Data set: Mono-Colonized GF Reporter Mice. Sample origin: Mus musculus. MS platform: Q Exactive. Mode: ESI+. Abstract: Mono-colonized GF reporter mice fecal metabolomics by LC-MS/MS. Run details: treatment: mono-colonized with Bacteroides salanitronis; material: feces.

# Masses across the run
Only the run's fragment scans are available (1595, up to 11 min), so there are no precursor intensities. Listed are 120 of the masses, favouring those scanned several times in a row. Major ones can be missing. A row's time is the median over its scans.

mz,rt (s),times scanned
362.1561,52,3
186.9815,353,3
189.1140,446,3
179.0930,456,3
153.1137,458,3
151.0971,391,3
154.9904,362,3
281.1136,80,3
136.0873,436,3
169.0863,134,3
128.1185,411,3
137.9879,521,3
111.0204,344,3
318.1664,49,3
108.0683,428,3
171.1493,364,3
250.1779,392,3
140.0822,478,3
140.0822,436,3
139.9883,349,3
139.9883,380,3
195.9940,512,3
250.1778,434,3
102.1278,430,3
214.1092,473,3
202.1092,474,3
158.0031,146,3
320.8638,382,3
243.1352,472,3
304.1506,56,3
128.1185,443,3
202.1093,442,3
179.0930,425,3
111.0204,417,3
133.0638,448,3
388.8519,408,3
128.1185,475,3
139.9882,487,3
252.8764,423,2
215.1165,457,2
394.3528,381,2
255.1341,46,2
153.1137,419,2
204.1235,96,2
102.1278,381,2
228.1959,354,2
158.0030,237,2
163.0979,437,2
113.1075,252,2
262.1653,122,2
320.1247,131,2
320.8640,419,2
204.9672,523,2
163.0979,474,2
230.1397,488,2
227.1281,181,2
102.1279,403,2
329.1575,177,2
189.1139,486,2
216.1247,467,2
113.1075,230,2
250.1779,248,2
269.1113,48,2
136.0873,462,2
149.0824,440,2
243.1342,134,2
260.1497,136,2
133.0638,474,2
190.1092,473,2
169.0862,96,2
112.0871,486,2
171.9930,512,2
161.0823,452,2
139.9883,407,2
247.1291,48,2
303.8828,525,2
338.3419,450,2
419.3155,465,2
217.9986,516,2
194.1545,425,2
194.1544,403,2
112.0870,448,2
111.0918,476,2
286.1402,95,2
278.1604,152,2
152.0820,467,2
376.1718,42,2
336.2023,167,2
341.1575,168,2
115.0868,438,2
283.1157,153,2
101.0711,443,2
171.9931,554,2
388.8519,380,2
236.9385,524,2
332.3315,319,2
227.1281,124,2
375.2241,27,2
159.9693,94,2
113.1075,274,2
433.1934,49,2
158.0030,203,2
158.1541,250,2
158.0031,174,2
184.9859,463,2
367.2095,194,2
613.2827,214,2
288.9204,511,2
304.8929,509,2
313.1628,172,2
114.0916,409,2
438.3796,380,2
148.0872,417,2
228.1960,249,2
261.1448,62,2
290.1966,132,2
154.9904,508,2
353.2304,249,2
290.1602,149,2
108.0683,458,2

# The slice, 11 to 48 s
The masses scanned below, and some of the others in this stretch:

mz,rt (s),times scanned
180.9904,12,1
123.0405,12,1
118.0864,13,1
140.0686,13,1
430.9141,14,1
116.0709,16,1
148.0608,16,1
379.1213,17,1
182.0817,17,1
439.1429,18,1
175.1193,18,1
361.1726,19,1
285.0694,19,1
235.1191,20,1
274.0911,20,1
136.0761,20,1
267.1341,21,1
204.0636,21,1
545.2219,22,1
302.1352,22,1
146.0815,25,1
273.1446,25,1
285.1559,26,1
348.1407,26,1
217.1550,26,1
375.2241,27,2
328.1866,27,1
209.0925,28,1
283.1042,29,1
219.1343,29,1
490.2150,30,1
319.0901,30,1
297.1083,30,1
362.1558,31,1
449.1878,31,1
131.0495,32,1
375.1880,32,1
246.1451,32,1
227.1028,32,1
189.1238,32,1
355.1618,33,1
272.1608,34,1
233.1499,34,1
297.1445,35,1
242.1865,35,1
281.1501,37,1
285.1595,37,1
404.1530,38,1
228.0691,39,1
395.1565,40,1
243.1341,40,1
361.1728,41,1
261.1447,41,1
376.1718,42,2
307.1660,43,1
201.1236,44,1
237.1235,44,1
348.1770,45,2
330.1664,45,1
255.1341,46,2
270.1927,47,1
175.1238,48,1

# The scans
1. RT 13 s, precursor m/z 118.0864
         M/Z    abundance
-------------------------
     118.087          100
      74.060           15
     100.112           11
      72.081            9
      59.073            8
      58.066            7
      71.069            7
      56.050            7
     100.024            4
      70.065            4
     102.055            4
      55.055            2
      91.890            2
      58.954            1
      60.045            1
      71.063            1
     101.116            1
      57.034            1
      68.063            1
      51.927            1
Ion formula C5H12NO2+; adduct and structure open. Confidence 1.00.
Fragment ions: 118.087 precursor | 102.055 C4H8NO2+ (loss of CH4) | 74.060 C3H8NO+ (loss of C2H4O) | 72.081 C4H10N+ (loss of CH2O2) | 70.065 C4H8N+ (loss of CH4O2) | 60.045 C2H6NO+ (loss of C3H6O) | 58.066 C3H8N+ (loss of C2H4O2) | 57.034 C3H5O+ (loss of C2H7NO) | 56.050 C3H6N+ (loss of C2H6O2) | 55.055 C4H7+ (loss of CH5NO2)

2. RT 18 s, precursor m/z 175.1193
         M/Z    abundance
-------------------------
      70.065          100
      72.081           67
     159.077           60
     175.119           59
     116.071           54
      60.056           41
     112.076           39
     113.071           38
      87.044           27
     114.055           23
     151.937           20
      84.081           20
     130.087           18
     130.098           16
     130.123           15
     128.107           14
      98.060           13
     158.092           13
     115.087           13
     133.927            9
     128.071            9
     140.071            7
Ion formula C6H15N4O2+; adduct and structure open. Confidence 1.00.
Fragment ions: 175.119 precursor | 158.092 C6H12N3O2+ (loss of NH3) | 130.098 C5H12N3O+ (loss of CH3NO) | 116.071 C5H10NO2+ (loss of CH5N3) | 115.087 C5H11N2O+ (loss of CH4N2O) | 114.055 C5H8NO2+ (loss of CH7N3) | 113.071 C5H9N2O+ (loss of CH6N2O) | 98.060 C5H8NO+ (loss of CH7N3O) | 87.044 C4H7O2+ (loss of C2H8N4) | 84.081 C5H10N+ (loss of CH5N3O2) | 72.081 C4H10N+ | 70.065 C4H8N+

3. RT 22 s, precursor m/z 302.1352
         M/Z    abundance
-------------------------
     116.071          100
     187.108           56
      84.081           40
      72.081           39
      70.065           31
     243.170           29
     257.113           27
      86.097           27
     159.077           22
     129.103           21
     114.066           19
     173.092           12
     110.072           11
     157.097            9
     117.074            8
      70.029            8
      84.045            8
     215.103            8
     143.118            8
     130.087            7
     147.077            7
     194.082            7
Ion formula C12H20N3O6+; adduct and structure open. Confidence 1.00.
Fragment ions: 257.113 C11H17N2O5+ (loss of CH3NO) | 215.103 C9H15N2O4+ (loss of C3H5NO2) | 194.082 C10H12NO3+ | 187.108 C8H15N2O3+ | 173.092 C7H13N2O3+ | 159.077 C6H11N2O3+ | 157.097 C7H13N2O2+ | 147.077 C5H11N2O3+ | 143.118 C7H15N2O+ | 130.087 C6H12NO2+ | 129.103 C6H13N2O+ | 116.071 C5H10NO2+ | 114.066 C4H8N3O+ | 110.072 C5H8N3+ | 86.097 C5H12N+ | 84.081 C5H10N+ | 84.045 C4H6NO+ | 72.081 C4H10N+ | 70.065 C4H8N+ | 70.029 C3H4NO+

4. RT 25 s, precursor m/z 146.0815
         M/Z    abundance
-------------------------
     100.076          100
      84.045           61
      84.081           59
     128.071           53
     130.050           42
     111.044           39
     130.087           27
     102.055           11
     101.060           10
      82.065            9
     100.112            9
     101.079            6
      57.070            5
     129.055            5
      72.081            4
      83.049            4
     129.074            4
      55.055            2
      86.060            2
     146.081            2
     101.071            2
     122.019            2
Ion formula C6H12NO3+; adduct and structure open. Confidence 1.00.
Fragment ions: 146.081 precursor | 130.050 C5H8NO3+ (loss of CH4) | 129.055 C6H9O3+ (loss of NH3) | 128.071 C6H10NO2+ (loss of H2O) | 111.044 C6H7O2+ (loss of H2O + NH3) | 102.055 C4H8NO2+ (loss of C2H4O) | 101.060 C5H9O2+ (loss of CH3NO) | 100.076 C5H10NO+ (loss of CH2O2) | 84.081 C5H10N+ (loss of CH2O3) | 84.045 C4H6NO+ (loss of C2H6O2) | 82.065 C5H8N+ (loss of CH2O2 + H2O) | 57.070 C4H9+ (loss of C2H3NO3)

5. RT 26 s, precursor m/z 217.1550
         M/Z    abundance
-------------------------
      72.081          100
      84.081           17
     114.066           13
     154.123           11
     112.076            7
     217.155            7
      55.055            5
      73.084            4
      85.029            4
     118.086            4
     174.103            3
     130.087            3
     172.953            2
Likely formula C10H20N2O3 ([M+H]+, ion C10H21N2O3+). Confidence 0.94.
Fragment ions: 217.155 precursor | 154.123 C9H16NO+ (loss of CH5NO2) | 112.076 C6H10NO+ | 85.029 C4H5O2+ | 84.081 C5H10N+ | 72.081 C4H10N+ | 55.055 C4H7+
Structure candidates for C10H20N2O3 [M+H]+, most likely first: Valylvaline, CC(C)C(N)C(=O)NC(C(=O)O)C(C)C, p=0.18 | 2-(2-aminopentanoylamino)-3-methylbutanoic acid, CCCC(N)C(=O)NC(C(=O)O)C(C)C, p=0.04 | other, p=0.78

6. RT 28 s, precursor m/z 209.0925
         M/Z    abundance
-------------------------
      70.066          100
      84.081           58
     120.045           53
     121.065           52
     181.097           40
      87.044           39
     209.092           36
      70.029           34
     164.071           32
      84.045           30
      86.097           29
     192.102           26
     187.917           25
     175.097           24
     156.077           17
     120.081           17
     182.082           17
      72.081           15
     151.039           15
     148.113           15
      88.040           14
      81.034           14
Ion formula C10H13N2O3+; adduct and structure open. Confidence 1.00.
Fragment ions: 209.092 precursor | 182.082 C9H12NO3+ (loss of HCN) | 181.097 C9H13N2O2+ (loss of CO) | 164.071 C9H10NO2+ (loss of CH3NO) | 151.039 C8H7O3+ (loss of C2H6N2) | 121.065 C8H9O+ (loss of C2H4N2O2) | 120.081 C8H10N+ (loss of C2H3NO3) | 120.045 C7H6NO+ (loss of C3H7NO2) | 88.040 C3H6NO2+ | 87.044 C4H7O2+ | 84.081 C5H10N+ | 84.045 C4H6NO+ | 81.034 C5H5O+ | 72.081 C4H10N+ | 70.066 C4H8N+ | 70.029 C3H4NO+
Structure candidates for C10H12N2O3 [M+H]+, most likely first: Kynurenine, Nc1ccccc1C(=O)CC(N)C(=O)O, p=0.17 | other, p=0.83

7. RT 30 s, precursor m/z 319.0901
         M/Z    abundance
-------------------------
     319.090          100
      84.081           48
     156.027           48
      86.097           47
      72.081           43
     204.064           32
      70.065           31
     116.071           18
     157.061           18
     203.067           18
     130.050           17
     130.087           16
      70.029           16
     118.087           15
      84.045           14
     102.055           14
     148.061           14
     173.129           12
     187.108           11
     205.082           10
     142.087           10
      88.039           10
Likely formula C13H16N2O6 ([M+Na]+, ion C13H16N2NaO6+). Confidence 0.96.
Fragment ions: 319.090 precursor | 205.082 C7H13N2O5+ | 204.064 C9H11NNaO3+ | 203.067 C7H11N2O5+ | 157.061 C6H9N2O3+ | 156.027 C4H7NNaO4+ | 148.061 C5H10NO4+ | 142.087 C7H12NO2+ | 130.087 C6H12NO2+ | 130.050 C5H8NO3+ | 118.087 C5H12NO2+ | 116.071 C5H10NO2+ | 102.055 C4H8NO2+ | 88.039 C3H6NO2+ | 86.097 C5H12N+ | 84.081 C5H10N+ | 84.045 C4H6NO+ | 72.081 C4H10N+ | 70.065 C4H8N+ | 70.029 C3H4NO+
Structure candidates for C13H16N2O6 [M+Na]+, most likely first: Aspartyltyrosine, NC(CC(=O)O)C(=O)NC(Cc1ccc(O)cc1)C(=O)O, p=0.07 | NC(CC(=O)NC(Cc1ccc(O)cc1)C(=O)O)C(=O)O, p=0.06 | other, p=0.87

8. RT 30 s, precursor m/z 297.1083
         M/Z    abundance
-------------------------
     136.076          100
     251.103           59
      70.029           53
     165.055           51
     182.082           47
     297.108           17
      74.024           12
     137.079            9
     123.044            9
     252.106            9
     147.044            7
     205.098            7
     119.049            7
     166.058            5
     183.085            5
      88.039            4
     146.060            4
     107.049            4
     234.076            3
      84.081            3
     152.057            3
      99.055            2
Comes out with scan 7, and the two masses fit one molecule, C13H16N2O6, as [M+Na]+ there and [M+H]+ here. [M+H]+ of C13H16N2O6; best candidate, uncertain: NC(CC(=O)NC(Cc1ccc(O)cc1)C(=O)O)C(=O)O. Confidence 0.62.
Fragment ions: 297.108 precursor | 251.103 C12H15N2O4+ (loss of CH2O2) | 205.098 C11H13N2O2+ (loss of C2H4O4) | 182.082 C9H12NO3+ | 165.055 C9H9O3+ | 147.044 C9H7O2+ | 146.060 C9H8NO+ | 136.076 C8H10NO+ | 123.044 C7H7O2+ | 119.049 C8H7O+ | 88.039 C3H6NO2+ | 74.024 C2H4NO2+ | 70.029 C3H4NO+
Structure candidates for C13H16N2O6 [M+H]+, most likely first: NC(CC(=O)NC(Cc1ccc(O)cc1)C(=O)O)C(=O)O, p=0.62 | Aspartyltyrosine, NC(CC(=O)O)C(=O)NC(Cc1ccc(O)cc1)C(=O)O, p=0.09 | other, p=0.29

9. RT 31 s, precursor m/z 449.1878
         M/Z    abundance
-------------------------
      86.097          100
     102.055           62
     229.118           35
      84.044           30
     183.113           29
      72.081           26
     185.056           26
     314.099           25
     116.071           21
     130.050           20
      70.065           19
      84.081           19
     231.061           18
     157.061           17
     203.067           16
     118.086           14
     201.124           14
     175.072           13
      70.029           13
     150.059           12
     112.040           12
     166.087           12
Likely formula C17H28N4O10 ([M+H]+, ion C17H29N4O10+). Confidence 0.92.
Fragment ions: 314.099 C12H16N3O7+ | 231.061 C8H11N2O6+ | 229.118 C10H17N2O4+ | 203.067 C7H11N2O5+ | 201.124 C9H17N2O3+ | 185.056 C7H9N2O4+ | 183.113 C9H15N2O2+ | 175.072 C6H11N2O4+ | 166.087 C9H12NO2+ | 157.061 C6H9N2O3+ | 130.050 C5H8NO3+ | 118.086 C5H12NO2+ | 116.071 C5H10NO2+ | 112.040 C5H6NO2+ | 102.055 C4H8NO2+ | 86.097 C5H12N+ | 84.081 C5H10N+ | 84.044 C4H6NO+ | 72.081 C4H10N+ | 70.065 C4H8N+ | 70.029 C3H4NO+

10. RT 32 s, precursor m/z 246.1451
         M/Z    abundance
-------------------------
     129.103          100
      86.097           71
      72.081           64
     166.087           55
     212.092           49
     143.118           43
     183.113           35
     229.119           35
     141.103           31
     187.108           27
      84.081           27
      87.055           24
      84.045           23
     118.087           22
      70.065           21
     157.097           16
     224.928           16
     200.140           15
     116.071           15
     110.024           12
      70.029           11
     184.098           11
Likely formula C10H19N3O4 ([M+H]+, ion C10H20N3O4+). Confidence 0.99.
Fragment ions: 229.119 C10H17N2O4+ (loss of NH3) | 200.140 C9H18N3O2+ (loss of CH2O2) | 187.108 C8H15N2O3+ (loss of C2H5NO) | 184.098 C9H14NO3+ (loss of CH6N2O) | 183.113 C9H15N2O2+ (loss of CH5NO2) | 166.087 C9H12NO2+ | 157.097 C7H13N2O2+ (loss of C3H7NO2) | 143.118 C7H15N2O+ | 141.103 C7H13N2O+ | 129.103 C6H13N2O+ | 118.087 C5H12NO2+ | 116.071 C5H10NO2+ | 110.024 C5H4NO2+ | 87.055 C3H7N2O+ | 86.097 C5H12N+ | 84.081 C5H10N+ | 84.045 C4H6NO+ | 72.081 C4H10N+ | 70.065 C4H8N+ | 70.029 C3H4NO+

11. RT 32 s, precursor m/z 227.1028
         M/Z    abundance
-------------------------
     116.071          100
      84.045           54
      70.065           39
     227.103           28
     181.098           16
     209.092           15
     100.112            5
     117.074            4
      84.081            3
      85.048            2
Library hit: PyroGlu-Pro; C10H14N2O4; [M+H]+; O=C1CCC(C(=O)N2CCCC2C(=O)O)N1. A positional isomer or stereoisomer could give the same spectrum.
Fragment ions: 227.103 precursor | 209.092 C10H13N2O3+ (loss of H2O) | 181.098 C9H13N2O2+ (loss of CH2O2) | 116.071 C5H10NO2+ | 84.081 C5H10N+ | 84.045 C4H6NO+ | 70.065 C4H8N+ pyrrolinium (proline/pyrrolidine immonium)

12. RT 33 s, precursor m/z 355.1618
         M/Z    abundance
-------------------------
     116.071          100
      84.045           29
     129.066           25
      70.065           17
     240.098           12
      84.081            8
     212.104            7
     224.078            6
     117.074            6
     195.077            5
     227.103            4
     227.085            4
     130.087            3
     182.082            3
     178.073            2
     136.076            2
Likely formula C15H22N4O6 ([M+H]+, ion C15H23N4O6+). Confidence 0.99.
Fragment ions: 240.098 C10H14N3O4+ | 227.103 C10H15N2O4+ | 212.104 C9H14N3O3+ | 195.077 C9H11N2O3+ | 129.066 C5H9N2O2+ | 116.071 C5H10NO2+ | 84.081 C5H10N+ | 84.045 C4H6NO+ | 70.065 C4H8N+
Structure candidates for C15H22N4O6 [M+H]+, most likely first: NC(=O)CCC(NC(=O)C1CCC(=O)N1)C(=O)N1CCCC1C(=O)O (in silico), p=0.22 | other, p=0.78

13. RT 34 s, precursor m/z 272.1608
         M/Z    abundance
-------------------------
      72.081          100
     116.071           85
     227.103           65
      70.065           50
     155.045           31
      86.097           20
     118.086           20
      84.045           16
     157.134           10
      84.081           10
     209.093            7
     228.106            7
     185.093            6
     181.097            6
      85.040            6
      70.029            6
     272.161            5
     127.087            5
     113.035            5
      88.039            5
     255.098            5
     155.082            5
Likely formula C12H21N3O4 ([M+H]+, ion C12H22N3O4+). Confidence 0.95.
Fragment ions: 272.161 precursor | 227.103 C10H15N2O4+ (loss of C2H7N) | 209.093 C10H13N2O3+ | 185.093 C8H13N2O3+ (loss of C4H9NO) | 181.097 C9H13N2O2+ (loss of C3H9NO2) | 157.134 C8H17N2O+ | 155.082 C7H11N2O2+ | 155.045 C6H7N2O3+ | 127.087 C6H11N2O+ | 118.086 C5H12NO2+ | 116.071 C5H10NO2+ | 113.035 C4H5N2O2+ | 88.039 C3H6NO2+ | 86.097 C5H12N+ | 85.040 C3H5N2O+ | 84.081 C5H10N+ | 84.045 C4H6NO+ | 72.081 C4H10N+ | 70.065 C4H8N+ | 70.029 C3H4NO+

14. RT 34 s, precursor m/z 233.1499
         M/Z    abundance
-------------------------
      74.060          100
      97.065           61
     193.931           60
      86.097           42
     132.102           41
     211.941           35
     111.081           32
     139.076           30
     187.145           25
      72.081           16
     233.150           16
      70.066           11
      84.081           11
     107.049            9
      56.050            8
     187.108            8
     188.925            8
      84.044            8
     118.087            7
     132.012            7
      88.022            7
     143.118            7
Likely formula C10H20N2O4 ([M+H]+, ion C10H21N2O4+). Confidence 0.96. Class: Carboxylic acids and derivatives.
Fragment ions: 233.150 precursor | 187.145 C9H19N2O2+ (loss of CH2O2) | 187.108 C8H15N2O3+ (loss of C2H6O) | 143.118 C7H15N2O+ (loss of C3H6O3) | 139.076 C8H11O2+ | 132.102 C6H14NO2+ | 118.087 C5H12NO2+ | 111.081 C7H11O+ | 107.049 C7H7O+ | 97.065 C6H9O+ | 86.097 C5H12N+ | 84.081 C5H10N+ | 84.044 C4H6NO+ | 74.060 C3H8NO+ | 72.081 C4H10N+ | 70.066 C4H8N+ | 56.050 C3H6N+
Structure candidates for C10H20N2O4 [M+H]+, most likely first: Thr-Ile, CCC(C)C(NC(=O)C(N)C(C)O)C(=O)O, p=0.07 | Threonylleucine, CC(C)CC(NC(=O)C(N)C(C)O)C(=O)O, p=0.06 | other, p=0.87

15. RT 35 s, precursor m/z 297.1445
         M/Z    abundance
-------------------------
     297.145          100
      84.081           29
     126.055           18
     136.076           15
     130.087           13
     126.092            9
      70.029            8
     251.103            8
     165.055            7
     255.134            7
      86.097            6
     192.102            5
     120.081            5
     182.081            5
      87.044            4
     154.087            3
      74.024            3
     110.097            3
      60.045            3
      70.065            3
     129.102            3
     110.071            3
Likely formula C14H20N2O5 ([M+H]+, ion C14H21N2O5+). Confidence 0.96.
Fragment ions: 297.145 precursor | 255.134 C12H19N2O4+ (loss of C2H2O) | 251.103 C12H15N2O4+ (loss of C2H6O) | 192.102 C11H14NO2+ | 182.081 C9H12NO3+ | 165.055 C9H9O3+ | 154.087 C8H12NO2+ | 136.076 C8H10NO+ | 130.087 C6H12NO2+ | 129.102 C6H13N2O+ | 126.092 C7H12NO+ | 126.055 C6H8NO2+ | 120.081 C8H10N+ | 110.097 C7H12N+ | 87.044 C4H7O2+ | 86.097 C5H12N+ | 84.081 C5H10N+ | 74.024 C2H4NO2+ | 70.065 C4H8N+ | 70.029 C3H4NO+ | 60.045 C2H6NO+
Structure candidates, most likely first: CC(=O)NC(CCCCn1cc(O)c(=O)cc1C)C(=O)O as [M+H]+ (in silico), p=0.07 | CC(=O)NC(CCCC[n+]1cc(O)cc(CO)c1)C(=O)O as [M]+, p=0.04 | CC(=O)NC(CCCCn1ccc(=O)c(O)c1C)C(=O)O as [M+H]+ (in silico), p=0.04 | other, p=0.85

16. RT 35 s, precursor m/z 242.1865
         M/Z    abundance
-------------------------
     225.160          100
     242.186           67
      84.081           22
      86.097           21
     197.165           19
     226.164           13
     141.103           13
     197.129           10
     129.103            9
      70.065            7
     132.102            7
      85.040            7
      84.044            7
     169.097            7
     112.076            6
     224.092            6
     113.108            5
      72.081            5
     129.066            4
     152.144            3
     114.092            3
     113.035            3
Likely formula C12H23N3O2 ([M+H]+, ion C12H24N3O2+). Confidence 0.72.
Fragment ions: 242.186 precursor | 225.160 C12H21N2O2+ (loss of NH3) | 197.165 C11H21N2O+ (loss of CH3NO) | 197.129 C10H17N2O2+ (loss of C2H7N) | 169.097 C8H13N2O2+ (loss of C4H11N) | 141.103 C7H13N2O+ | 132.102 C6H14NO2+ | 129.103 C6H13N2O+ | 129.066 C5H9N2O2+ | 113.108 C6H13N2+ | 112.076 C6H10NO+ | 86.097 C5H12N+ | 85.040 C3H5N2O+ | 84.081 C5H10N+ | 84.044 C4H6NO+ | 72.081 C4H10N+ | 70.065 C4H8N+
Structure candidates for C12H23N3O2 [M+H]+, most likely first: 3-(4-aminobutyl)-6-(2-methylpropyl)piperazine-2,5-dione, CC(C)CC1NC(=O)C(CCCCN)NC1=O, p=0.40 | 3-(4-aminobutyl)-6-[(2S)-butan-2-yl]piperazine-2,5-dione, CCC(C)C1NC(=O)C(CCCCN)NC1=O (in silico), p=0.10 | other, p=0.50

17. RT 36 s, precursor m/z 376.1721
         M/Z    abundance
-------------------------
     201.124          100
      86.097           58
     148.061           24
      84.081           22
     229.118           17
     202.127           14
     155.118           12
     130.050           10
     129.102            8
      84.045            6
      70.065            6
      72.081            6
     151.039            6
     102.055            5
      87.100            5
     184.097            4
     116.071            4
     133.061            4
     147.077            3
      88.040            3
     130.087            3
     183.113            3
Likely formula C15H25N3O8 ([M+H]+, ion C15H26N3O8+). Confidence 0.97.
Fragment ions: 229.118 C10H17N2O4+ | 201.124 C9H17N2O3+ | 184.097 C9H14NO3+ | 155.118 C8H15N2O+ | 151.039 C8H7O3+ | 148.061 C5H10NO4+ | 130.050 C5H8NO3+ | 129.102 C6H13N2O+ | 102.055 C4H8NO2+ | 86.097 C5H12N+ | 84.081 C5H10N+ | 84.045 C4H6NO+ | 72.081 C4H10N+ | 70.065 C4H8N+
Structure candidates for C15H25N3O8 [M+H]+, most likely first: Asp-Ile-Glu, CCC(C)C(NC(=O)C(N)CC(=O)O)C(=O)NC(CCC(=O)O)C(=O)O, p=0.07 | Asp-Leu-Glu, CC(C)CC(NC(=O)C(N)CC(=O)O)C(=O)NC(CCC(=O)O)C(=O)O, p=0.05 | other, p=0.88

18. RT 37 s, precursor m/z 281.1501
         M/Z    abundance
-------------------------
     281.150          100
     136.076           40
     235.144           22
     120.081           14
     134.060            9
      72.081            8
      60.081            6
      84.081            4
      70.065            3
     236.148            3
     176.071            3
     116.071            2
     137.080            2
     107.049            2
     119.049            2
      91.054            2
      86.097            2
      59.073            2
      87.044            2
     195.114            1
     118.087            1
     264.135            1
Ion formula C14H21N2O4+; adduct and structure open. Confidence 1.00.
Fragment ions: 281.150 precursor | 235.144 C13H19N2O2+ (loss of CH2O2) | 176.071 C10H10NO2+ | 136.076 C8H10NO+ | 134.060 C8H8NO+ | 120.081 C8H10N+ | 119.049 C8H7O+ | 116.071 C5H10NO2+ | 107.049 C7H7O+ | 91.054 C7H7+ | 86.097 C5H12N+ | 84.081 C5H10N+ | 72.081 C4H10N+ | 70.065 C4H8N+ | 60.081 C3H10N+

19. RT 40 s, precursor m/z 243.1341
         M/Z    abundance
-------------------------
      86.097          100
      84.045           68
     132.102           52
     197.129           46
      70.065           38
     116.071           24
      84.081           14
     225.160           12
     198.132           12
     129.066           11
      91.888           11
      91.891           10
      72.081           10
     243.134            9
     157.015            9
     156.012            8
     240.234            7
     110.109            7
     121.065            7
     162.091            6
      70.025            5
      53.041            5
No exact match. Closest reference: Pyroglutamylvaline, CC(C)C(NC(=O)C1CCC(=O)N1)C(=O)O ([M+H]+ 229.1183), shifted by +14.0157 (+CH2). So [M+H]+ of C11H18N2O4. The scaffold is a hypothesis.
Fragment ions: 243.134 precursor | 197.129 C10H17N2O2+ (loss of CH2O2) | 132.102 C6H14NO2+ | 129.066 C5H9N2O2+ | 116.071 C5H10NO2+ | 86.097 C5H12N+ | 84.081 C5H10N+ | 84.045 C4H6NO+ | 72.081 C4H10N+ | 70.065 C4H8N+

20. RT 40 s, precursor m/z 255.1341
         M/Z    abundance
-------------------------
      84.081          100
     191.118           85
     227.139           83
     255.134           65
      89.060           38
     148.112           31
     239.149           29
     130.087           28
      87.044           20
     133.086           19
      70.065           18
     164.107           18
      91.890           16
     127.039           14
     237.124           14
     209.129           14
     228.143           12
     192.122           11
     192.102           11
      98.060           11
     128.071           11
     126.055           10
Ion formula C12H19N2O4+; adduct and structure open. Confidence 0.96.
Fragment ions: 255.134 precursor | 237.124 C12H17N2O3+ (loss of H2O) | 227.139 C11H19N2O3+ (loss of CO) | 209.129 C11H17N2O2+ (loss of CH2O2) | 192.102 C11H14NO2+ (loss of CH5NO2) | 191.118 C11H15N2O+ (loss of CH2O2 + H2O) | 164.107 C10H14NO+ (loss of C2H5NO3) | 148.112 C10H14N+ | 133.086 C6H13O3+ | 130.087 C6H12NO2+ | 128.071 C6H10NO2+ | 127.039 C6H7O3+ | 126.055 C6H8NO2+ | 98.060 C5H8NO+ | 89.060 C4H9O2+ | 87.044 C4H7O2+ | 84.081 C5H10N+ | 70.065 C4H8N+

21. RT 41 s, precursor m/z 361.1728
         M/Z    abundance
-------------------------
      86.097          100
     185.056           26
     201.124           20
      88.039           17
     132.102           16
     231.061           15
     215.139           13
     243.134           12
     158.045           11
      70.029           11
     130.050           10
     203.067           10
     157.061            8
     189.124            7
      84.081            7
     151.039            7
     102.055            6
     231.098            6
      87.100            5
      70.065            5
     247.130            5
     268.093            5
Likely formula C14H24N4O7 ([M+H]+, ion C14H25N4O7+). Confidence 0.91.
Fragment ions: 268.093 C11H14N3O5+ | 247.130 C10H19N2O5+ | 243.134 C11H19N2O4+ | 231.098 C9H15N2O5+ | 231.061 C8H11N2O6+ | 215.139 C10H19N2O3+ | 203.067 C7H11N2O5+ | 201.124 C9H17N2O3+ | 189.124 C8H17N2O3+ | 185.056 C7H9N2O4+ | 158.045 C6H8NO4+ | 157.061 C6H9N2O3+ | 151.039 C8H7O3+ | 132.102 C6H14NO2+ | 130.050 C5H8NO3+ | 102.055 C4H8NO2+ | 88.039 C3H6NO2+ | 86.097 C5H12N+ | 84.081 C5H10N+ | 70.065 C4H8N+ | 70.029 C3H4NO+

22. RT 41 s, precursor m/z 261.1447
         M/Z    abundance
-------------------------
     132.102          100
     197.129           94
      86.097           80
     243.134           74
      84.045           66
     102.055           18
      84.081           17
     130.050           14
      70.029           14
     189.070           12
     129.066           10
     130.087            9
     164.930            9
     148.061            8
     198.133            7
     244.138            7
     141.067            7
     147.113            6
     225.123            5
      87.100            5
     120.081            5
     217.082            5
Likely formula C11H20N2O5 ([M+H]+, ion C11H21N2O5+). Confidence 0.98.
Fragment ions: 243.134 C11H19N2O4+ (loss of H2O) | 225.123 C11H17N2O3+ (loss of 2 H2O) | 217.082 C8H13N2O5+ (loss of C3H8) | 197.129 C10H17N2O2+ (loss of CH2O2 + H2O) | 148.061 C5H10NO4+ | 147.113 C6H15N2O2+ | 141.067 C6H9N2O2+ | 132.102 C6H14NO2+ | 130.087 C6H12NO2+ | 130.050 C5H8NO3+ | 129.066 C5H9N2O2+ | 120.081 C8H10N+ | 102.055 C4H8NO2+ | 86.097 C5H12N+ | 84.081 C5H10N+ | 84.045 C4H6NO+ | 70.029 C3H4NO+
Structure candidates for C11H20N2O5 [M+H]+, most likely first: Glu-Leu, CC(C)CC(NC(=O)C(N)CCC(=O)O)C(=O)O, p=0.19 | glutamylisoleucine, CCC(C)C(NC(=O)C(N)CCC(=O)O)C(=O)O, p=0.10 | other, p=0.71

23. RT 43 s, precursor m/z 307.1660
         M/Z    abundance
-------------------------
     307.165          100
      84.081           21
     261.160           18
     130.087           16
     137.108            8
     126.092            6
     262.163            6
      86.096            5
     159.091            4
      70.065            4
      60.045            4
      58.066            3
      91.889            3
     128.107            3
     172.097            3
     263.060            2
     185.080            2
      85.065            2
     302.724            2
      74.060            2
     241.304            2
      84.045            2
Ion formula C16H23N2O4+; adduct and structure open. Confidence 0.99.
Fragment ions: 307.165 precursor | 261.160 C15H21N2O2+ (loss of CH2O2) | 185.080 C9H13O4+ | 172.097 C8H14NO3+ | 159.091 C10H11N2+ | 137.108 C8H13N2+ | 130.087 C6H12NO2+ | 128.107 C7H14NO+ | 126.092 C7H12NO+ | 86.096 C5H12N+ | 85.065 C5H9O+ | 84.081 C5H10N+ | 84.045 C4H6NO+ | 74.060 C3H8NO+ | 70.065 C4H8N+ | 60.045 C2H6NO+ | 58.066 C3H8N+

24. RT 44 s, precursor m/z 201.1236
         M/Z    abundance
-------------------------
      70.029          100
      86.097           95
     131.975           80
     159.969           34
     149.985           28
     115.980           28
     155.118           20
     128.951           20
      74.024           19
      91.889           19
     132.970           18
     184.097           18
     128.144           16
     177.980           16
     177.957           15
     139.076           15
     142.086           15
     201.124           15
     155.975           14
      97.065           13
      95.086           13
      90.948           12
Ion formula C9H17N2O3+; adduct and structure open. Possibly formed in the source. Confidence 0.98.
Fragment ions: 201.124 precursor | 184.097 C9H14NO3+ (loss of NH3) | 155.118 C8H15N2O+ (loss of CH2O2) | 142.086 C7H12NO2+ (loss of C2H5NO) | 139.076 C8H11O2+ (loss of CH6N2O) | 97.065 C6H9O+ | 95.086 C7H11+ | 86.097 C5H12N+ | 74.024 C2H4NO2+ | 70.029 C3H4NO+

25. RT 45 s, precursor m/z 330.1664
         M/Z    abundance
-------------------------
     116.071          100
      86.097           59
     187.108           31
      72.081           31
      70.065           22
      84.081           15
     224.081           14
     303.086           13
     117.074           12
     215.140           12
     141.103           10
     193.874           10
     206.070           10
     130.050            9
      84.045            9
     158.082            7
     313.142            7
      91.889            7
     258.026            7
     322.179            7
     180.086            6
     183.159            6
Likely formula C14H23N3O6 ([M+H]+, ion C14H24N3O6+). Confidence 0.96.
Fragment ions: 215.140 C10H19N2O3+ | 187.108 C8H15N2O3+ | 180.086 C6H14NO5+ | 158.082 C7H12NO3+ | 141.103 C7H13N2O+ | 130.050 C5H8NO3+ | 116.071 C5H10NO2+ | 86.097 C5H12N+ | 84.081 C5H10N+ | 84.045 C4H6NO+ | 72.081 C4H10N+ | 70.065 C4H8N+

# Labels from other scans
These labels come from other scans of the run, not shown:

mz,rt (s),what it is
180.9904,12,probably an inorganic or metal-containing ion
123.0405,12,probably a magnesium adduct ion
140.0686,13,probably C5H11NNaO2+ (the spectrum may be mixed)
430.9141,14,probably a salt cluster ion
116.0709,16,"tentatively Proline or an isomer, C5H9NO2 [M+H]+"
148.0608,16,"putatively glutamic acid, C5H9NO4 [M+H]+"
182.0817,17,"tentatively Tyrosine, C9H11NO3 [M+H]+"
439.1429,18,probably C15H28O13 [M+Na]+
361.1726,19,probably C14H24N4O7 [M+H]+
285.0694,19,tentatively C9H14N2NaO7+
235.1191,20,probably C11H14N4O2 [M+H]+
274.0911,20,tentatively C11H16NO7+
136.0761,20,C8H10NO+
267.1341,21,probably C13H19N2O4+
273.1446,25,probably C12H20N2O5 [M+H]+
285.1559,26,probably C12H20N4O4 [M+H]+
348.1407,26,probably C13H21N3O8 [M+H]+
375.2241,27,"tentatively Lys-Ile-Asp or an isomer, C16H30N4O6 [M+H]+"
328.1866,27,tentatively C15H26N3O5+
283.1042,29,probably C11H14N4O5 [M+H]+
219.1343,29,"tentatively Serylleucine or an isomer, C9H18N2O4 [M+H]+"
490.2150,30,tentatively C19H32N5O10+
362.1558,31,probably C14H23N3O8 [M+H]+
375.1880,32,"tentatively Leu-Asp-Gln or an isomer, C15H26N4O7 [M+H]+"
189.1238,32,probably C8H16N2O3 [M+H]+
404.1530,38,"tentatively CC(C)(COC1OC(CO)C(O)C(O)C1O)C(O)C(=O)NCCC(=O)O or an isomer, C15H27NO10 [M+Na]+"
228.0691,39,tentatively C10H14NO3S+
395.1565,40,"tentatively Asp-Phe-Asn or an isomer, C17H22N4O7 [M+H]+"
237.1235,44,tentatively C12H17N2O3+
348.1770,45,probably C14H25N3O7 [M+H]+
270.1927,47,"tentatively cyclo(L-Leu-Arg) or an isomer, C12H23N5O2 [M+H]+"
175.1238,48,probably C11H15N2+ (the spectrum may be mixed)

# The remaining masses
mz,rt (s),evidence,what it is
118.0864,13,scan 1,C5H12NO2+
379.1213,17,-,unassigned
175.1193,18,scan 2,C6H15N4O2+
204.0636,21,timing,probably [M+Na]+ of the molecule that gives 182.0817 (tentatively Tyrosine)
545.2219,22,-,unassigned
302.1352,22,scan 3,C12H20N3O6+
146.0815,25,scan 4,C6H12NO3+
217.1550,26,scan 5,probably C10H20N2O3 [M+H]+
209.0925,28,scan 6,C10H13N2O3+
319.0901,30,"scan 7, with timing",probably [M+Na]+ of the molecule that gives 297.1083 (tentatively NC(CC(=O)NC(Cc1ccc(O)cc1)C(=O)O)C(=O)O)
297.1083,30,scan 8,"tentatively NC(CC(=O)NC(Cc1ccc(O)cc1)C(=O)O)C(=O)O, C13H16N2O6 [M+H]+"
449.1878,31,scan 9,probably C17H28N4O10 [M+H]+
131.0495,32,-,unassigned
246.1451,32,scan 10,probably C10H19N3O4 [M+H]+
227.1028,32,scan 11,"putatively PyroGlu-Pro, C10H14N2O4 [M+H]+"
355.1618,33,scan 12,probably C15H22N4O6 [M+H]+
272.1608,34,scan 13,probably C12H21N3O4 [M+H]+
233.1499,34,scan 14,probably C10H20N2O4 [M+H]+
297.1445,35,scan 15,probably C14H20N2O5 [M+H]+
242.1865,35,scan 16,probably C12H23N3O2 [M+H]+
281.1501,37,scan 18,C14H21N2O4+
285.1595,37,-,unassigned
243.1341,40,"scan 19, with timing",probably [M+H-H2O]+ of the molecule that gives 261.1447 (C11H20N2O5)
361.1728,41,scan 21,probably C14H24N4O7 [M+H]+
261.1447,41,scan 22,probably C11H20N2O5 [M+H]+
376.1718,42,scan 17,probably C15H25N3O8 [M+H]+
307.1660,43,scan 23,C16H23N2O4+
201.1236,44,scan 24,C9H17N2O3+
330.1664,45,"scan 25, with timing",probably [M+H-H2O]+ of the molecule that gives 348.1770 (C14H25N3O7)
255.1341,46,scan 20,C12H19N2O4+

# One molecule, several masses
- At 17 s, 2 masses probably come from one molecule, tentatively Tyrosine (C9H11NO3): 182.0817 [M+H]+ and 204.0636 [M+Na]+.
- At 30 s, 2 masses probably come from one molecule, tentatively NC(CC(=O)NC(Cc1ccc(O)cc1)C(=O)O)C(=O)O (C13H16N2O6): 297.1083 [M+H]+ and 319.0901 [M+Na]+.
- At 41 s, 2 masses probably come from one molecule, C11H20N2O5: 261.1447 [M+H]+ and 243.1341 [M+H-H2O]+.
- At 45 s, 2 masses probably come from one molecule, C14H25N3O7: 348.1770 [M+H]+ and 330.1664 [M+H-H2O]+.